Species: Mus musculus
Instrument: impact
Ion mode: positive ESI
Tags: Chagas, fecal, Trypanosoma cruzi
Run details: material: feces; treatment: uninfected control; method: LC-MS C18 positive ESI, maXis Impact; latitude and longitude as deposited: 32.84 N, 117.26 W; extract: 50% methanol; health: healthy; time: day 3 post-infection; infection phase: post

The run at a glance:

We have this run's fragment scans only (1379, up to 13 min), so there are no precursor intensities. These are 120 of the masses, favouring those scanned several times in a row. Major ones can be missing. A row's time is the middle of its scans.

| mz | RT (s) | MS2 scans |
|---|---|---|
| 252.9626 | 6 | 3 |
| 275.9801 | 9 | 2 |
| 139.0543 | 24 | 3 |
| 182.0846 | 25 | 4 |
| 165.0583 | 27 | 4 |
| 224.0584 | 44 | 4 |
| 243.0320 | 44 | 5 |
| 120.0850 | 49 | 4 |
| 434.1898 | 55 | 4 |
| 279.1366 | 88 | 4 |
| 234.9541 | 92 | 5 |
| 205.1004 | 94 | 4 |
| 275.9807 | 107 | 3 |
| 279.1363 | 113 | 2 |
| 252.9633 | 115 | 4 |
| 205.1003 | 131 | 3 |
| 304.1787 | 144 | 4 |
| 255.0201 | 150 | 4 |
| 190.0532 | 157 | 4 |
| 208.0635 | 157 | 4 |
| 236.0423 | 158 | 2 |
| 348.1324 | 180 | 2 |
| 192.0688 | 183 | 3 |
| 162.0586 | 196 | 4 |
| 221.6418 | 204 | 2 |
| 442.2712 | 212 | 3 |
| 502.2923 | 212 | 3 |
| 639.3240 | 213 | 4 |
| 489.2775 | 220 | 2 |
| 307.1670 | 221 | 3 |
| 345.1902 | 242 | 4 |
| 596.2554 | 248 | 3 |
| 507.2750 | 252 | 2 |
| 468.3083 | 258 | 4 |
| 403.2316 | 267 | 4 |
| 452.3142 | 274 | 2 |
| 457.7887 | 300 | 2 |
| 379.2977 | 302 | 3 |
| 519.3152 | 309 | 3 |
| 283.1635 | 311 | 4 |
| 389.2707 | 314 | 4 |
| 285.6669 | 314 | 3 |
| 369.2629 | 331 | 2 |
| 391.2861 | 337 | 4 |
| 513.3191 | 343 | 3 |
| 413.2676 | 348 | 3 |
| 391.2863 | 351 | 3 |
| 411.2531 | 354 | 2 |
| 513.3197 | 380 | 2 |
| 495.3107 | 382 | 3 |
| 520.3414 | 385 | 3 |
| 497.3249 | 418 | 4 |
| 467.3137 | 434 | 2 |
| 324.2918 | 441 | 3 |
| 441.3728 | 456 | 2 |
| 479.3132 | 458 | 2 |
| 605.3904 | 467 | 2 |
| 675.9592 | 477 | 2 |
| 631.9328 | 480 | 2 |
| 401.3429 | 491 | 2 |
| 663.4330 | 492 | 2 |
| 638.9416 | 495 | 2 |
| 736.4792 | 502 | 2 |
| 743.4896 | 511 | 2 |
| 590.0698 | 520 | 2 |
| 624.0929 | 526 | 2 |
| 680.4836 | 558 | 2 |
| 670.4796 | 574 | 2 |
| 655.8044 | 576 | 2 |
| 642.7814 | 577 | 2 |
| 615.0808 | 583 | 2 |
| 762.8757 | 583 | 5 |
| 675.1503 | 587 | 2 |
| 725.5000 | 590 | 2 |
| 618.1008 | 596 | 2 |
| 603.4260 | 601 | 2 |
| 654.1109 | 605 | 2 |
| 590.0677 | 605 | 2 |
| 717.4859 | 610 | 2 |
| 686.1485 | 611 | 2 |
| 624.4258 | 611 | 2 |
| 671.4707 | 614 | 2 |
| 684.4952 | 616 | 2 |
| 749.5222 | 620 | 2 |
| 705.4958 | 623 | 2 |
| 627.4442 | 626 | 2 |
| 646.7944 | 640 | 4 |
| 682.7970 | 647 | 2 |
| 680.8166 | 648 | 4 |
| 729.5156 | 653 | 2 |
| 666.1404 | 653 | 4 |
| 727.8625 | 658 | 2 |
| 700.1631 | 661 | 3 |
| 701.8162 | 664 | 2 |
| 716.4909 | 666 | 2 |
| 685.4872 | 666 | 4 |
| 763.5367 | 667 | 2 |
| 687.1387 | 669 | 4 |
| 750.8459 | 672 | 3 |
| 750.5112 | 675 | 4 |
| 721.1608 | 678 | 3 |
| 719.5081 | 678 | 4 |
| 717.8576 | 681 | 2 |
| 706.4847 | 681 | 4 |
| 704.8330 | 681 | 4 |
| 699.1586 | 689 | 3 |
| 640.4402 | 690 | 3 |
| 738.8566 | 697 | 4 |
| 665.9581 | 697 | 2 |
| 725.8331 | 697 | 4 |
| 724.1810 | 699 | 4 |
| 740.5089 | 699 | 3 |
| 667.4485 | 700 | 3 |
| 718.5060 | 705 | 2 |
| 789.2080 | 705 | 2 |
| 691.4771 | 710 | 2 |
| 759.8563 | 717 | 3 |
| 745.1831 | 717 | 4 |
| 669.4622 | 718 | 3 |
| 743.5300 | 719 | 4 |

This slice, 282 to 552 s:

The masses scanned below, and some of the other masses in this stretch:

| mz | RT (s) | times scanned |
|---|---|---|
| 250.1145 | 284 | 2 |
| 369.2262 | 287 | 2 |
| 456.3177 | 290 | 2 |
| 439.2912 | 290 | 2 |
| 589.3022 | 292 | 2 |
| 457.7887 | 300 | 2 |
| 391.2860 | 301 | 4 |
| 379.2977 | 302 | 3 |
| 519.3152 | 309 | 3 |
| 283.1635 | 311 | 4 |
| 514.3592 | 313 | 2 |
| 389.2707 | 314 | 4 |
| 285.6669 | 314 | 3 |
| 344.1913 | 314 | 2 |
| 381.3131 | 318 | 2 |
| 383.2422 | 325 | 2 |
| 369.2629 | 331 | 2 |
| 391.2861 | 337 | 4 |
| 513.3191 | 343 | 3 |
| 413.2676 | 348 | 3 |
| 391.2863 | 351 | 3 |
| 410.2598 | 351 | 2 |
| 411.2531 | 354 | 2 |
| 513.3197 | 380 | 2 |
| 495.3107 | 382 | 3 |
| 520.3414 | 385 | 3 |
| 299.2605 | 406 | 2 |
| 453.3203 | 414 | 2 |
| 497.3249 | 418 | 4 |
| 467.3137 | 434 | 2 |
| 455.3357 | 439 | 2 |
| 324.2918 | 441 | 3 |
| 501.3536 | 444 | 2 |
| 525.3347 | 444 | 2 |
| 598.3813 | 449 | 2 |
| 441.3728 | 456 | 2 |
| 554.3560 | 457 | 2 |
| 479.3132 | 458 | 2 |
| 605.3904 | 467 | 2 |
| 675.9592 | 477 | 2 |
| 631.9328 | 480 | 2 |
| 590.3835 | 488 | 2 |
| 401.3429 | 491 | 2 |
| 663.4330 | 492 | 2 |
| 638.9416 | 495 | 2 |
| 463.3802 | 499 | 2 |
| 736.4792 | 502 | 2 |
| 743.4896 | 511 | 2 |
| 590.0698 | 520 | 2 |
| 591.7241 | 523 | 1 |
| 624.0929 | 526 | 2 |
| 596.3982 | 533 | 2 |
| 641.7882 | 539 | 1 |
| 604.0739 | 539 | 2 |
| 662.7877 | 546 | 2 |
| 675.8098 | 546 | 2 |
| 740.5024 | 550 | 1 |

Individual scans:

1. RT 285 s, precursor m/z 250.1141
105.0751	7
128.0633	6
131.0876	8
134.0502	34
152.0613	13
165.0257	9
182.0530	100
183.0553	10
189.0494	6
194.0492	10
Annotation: Ion formula probably C11H16N5S+. A better scan would help confirm this. Much of the strong signal is not assigned to this ion.

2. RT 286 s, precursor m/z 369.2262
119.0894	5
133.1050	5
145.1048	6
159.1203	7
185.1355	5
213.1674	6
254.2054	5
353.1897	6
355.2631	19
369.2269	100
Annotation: Composition C18H34NaO6+; not identified further. Another ion of the same compound would help confirm this.

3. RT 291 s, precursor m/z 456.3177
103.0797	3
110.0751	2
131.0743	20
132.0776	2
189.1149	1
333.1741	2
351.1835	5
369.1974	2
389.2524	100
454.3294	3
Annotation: Ion formula probably C21H46NO9+. A better scan would help confirm this.

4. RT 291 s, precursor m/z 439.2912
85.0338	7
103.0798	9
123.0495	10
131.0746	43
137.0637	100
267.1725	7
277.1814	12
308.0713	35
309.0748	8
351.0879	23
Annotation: Ion formula probably C21H43O9+. Another ion of the same compound would help confirm this. Much of the strong signal is not assigned to this ion.

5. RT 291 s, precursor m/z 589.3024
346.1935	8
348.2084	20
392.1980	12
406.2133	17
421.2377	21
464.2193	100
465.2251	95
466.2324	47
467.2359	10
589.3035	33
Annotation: Likely formula C33H40N4O6 ([M+H]+, ion C33H41N4O6+). (p = 0.87).
Peaks:
346.1935 C22H24N3O+
348.2084 C19H28N2O4+•
392.1980 C20H28N2O6+•
406.2133 C21H30N2O6+•
421.2377 C22H33N2O6+
465.2251 C30H29N2O3+
466.2324 C30H30N2O3+•
589.3035 precursor
Ranked candidates for C33H40N4O6 [M+H]+:
CC=C1C(=CC2=NC(=Cc3[nH]c(CC4NC(=O)C(CC)=C4C)c(C)c3CCC(=O)O)C(CCC(=O)O)=C2C)NC(=O)C1C (in silico), p=0.13
not listed, p=0.87

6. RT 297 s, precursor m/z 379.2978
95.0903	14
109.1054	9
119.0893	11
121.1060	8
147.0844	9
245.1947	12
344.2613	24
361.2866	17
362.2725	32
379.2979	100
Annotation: Ion formula probably C22H39N2O3+. A better scan would help confirm this.

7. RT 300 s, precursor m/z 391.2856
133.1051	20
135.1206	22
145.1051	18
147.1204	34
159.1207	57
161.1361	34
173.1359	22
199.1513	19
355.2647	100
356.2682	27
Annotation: Composition C24H39O4+; not identified further. A better scan would help confirm this. Much of the strong signal is not assigned to this ion.

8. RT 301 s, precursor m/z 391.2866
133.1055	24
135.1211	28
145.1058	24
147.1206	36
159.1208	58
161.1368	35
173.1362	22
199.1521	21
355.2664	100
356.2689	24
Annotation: Composition C24H39O4+; not identified further. A better scan would help confirm this. Much of the strong signal is not assigned to this ion.

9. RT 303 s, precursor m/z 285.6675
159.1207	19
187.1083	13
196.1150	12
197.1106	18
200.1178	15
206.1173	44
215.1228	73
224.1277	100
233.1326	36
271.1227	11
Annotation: No annotation.

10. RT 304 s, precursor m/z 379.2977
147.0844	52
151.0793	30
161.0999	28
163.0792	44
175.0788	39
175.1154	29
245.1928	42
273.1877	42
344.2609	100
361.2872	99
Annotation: Ion formula probably C22H39N2O3+. Much of the strong signal is not assigned to this ion.

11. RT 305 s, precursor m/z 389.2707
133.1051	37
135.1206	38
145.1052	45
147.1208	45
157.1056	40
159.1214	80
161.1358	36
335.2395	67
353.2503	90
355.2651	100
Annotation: Composition C24H37O4+; not identified further. Much of the strong signal is not assigned to this ion.

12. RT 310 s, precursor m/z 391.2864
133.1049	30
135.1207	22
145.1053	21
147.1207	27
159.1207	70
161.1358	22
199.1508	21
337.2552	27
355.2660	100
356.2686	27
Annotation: Composition C24H39O4+; not identified further. A better scan would help confirm this. Much of the strong signal is not assigned to this ion.

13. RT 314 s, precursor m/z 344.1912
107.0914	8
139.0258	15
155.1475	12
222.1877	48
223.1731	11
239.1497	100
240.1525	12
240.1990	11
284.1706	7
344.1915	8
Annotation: Ion formula probably C17H30NO4S+. (p = 0.57).
Peaks:
222.1877 C14H24NO+
223.1731 C14H23O2+
239.1497 C14H23OS+
240.1990 C14H26NO2+
284.1706 C15H26NO2S+ loss of C2H4O2
344.1915 precursor

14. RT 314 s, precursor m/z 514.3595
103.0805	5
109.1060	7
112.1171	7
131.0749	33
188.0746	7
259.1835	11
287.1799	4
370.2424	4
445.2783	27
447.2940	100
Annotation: Ion formula probably C24H52NO10+. A better scan would help confirm this.

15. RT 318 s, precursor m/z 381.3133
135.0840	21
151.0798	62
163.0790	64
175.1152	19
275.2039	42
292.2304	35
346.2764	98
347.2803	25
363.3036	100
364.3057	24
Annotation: Ion formula probably C22H41N2O3+. A better scan would help confirm this. Much of the strong signal is not assigned to this ion.

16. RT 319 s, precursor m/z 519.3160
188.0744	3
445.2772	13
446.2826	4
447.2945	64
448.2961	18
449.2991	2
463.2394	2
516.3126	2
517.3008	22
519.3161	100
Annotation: Ion formula probably C24H48NaO10+. A better scan would help confirm this.

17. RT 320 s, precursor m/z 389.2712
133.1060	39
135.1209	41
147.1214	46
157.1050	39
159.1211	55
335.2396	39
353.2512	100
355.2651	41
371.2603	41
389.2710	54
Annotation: Composition C24H37O4+; not identified further. A better scan would help confirm this. Much of the strong signal is not assigned to this ion.

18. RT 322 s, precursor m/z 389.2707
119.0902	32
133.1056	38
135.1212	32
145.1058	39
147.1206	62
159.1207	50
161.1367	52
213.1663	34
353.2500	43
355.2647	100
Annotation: Composition C24H37O4+; not identified further. A better scan would help confirm this. Much of the strong signal is not assigned to this ion.

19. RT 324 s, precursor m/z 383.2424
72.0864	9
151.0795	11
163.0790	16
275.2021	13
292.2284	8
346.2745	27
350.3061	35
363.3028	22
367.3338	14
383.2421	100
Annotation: No annotation.

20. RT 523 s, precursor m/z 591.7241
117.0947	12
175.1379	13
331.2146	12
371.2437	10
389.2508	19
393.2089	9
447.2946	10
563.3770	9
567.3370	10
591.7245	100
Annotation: Unassigned.

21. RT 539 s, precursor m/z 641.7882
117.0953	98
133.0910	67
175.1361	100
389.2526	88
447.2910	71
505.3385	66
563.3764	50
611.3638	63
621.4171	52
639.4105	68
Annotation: Not annotated.

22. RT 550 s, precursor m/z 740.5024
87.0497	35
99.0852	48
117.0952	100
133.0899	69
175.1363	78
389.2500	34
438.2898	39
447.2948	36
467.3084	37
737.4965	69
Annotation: No annotation.

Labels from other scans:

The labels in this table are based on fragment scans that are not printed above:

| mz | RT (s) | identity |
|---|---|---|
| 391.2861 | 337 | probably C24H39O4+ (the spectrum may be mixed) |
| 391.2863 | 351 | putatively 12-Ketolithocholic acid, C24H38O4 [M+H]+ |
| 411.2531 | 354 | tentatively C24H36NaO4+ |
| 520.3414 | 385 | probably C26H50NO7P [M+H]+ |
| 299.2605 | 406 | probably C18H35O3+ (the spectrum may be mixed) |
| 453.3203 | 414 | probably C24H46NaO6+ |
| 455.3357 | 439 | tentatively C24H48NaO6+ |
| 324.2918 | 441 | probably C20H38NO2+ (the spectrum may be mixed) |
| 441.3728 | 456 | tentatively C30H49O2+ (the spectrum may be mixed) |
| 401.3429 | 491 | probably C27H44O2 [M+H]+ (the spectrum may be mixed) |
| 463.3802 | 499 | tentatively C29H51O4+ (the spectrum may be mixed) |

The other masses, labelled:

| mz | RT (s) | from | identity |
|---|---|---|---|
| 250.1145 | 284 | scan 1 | tentatively C11H16N5S+ (the spectrum may be mixed) |
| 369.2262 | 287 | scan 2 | probably C18H34NaO6+ |
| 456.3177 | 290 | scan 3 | tentatively C21H46NO9+ |
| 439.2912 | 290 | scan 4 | tentatively C21H43O9+ (the spectrum may be mixed) |
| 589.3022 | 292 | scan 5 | probably C33H40N4O6 [M+H]+ |
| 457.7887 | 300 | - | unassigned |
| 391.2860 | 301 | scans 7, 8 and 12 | probably C24H39O4+ (the spectrum may be mixed) |
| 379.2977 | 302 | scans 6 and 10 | tentatively C22H39N2O3+ |
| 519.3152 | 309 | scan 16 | tentatively C24H48NaO10+ |
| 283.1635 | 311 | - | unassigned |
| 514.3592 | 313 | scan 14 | tentatively C24H52NO10+ |
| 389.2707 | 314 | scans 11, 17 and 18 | probably C24H37O4+ (the spectrum may be mixed) |
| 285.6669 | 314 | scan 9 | unassigned |
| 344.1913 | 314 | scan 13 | tentatively C17H30NO4S+ |
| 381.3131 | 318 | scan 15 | tentatively C22H41N2O3+ (the spectrum may be mixed) |
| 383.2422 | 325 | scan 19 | unassigned |
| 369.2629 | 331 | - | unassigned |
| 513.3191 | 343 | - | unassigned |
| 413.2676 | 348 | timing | probably [M+Na]+ of the molecule that gives 391.2863 (putatively 12-Ketolithocholic acid) |
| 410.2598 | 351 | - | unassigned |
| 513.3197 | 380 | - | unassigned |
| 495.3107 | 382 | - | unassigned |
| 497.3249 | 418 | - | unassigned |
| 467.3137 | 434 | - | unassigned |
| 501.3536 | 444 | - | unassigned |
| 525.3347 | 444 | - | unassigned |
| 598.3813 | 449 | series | probably a PEG-type polymer or detergent, one of a series 44.026 Da apart in neutral mass |
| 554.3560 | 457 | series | probably a PEG-type polymer or detergent, one of a series 44.026 Da apart in neutral mass |
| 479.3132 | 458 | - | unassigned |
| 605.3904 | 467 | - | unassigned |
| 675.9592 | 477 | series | probably a PEG-type polymer or detergent, one of a series 44.026 Da apart in neutral mass |
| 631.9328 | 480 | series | probably a PEG-type polymer or detergent, one of a series 44.026 Da apart in neutral mass |
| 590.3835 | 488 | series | probably a PEG-type polymer or detergent, one of a series 44.026 Da apart in neutral mass |
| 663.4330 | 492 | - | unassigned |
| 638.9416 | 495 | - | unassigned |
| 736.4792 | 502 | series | probably a PEG-type polymer or detergent, one of a series 44.026 Da apart in neutral mass |
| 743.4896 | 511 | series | probably a PEG-type polymer or detergent, one of a series 44.026 Da apart in neutral mass |
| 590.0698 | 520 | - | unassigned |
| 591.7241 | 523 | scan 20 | unassigned |
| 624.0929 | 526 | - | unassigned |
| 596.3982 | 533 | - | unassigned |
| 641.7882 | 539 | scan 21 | unassigned |
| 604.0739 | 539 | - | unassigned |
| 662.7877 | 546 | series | probably a PEG-type polymer or detergent, one of a series 44.026 Da apart in neutral mass |
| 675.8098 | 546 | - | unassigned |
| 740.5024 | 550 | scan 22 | unassigned |

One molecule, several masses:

- At 351 s, 2 masses probably come from one molecule, putatively 12-Ketolithocholic acid (C24H38O4): 391.2863 [M+H]+ and 413.2676 [M+Na]+.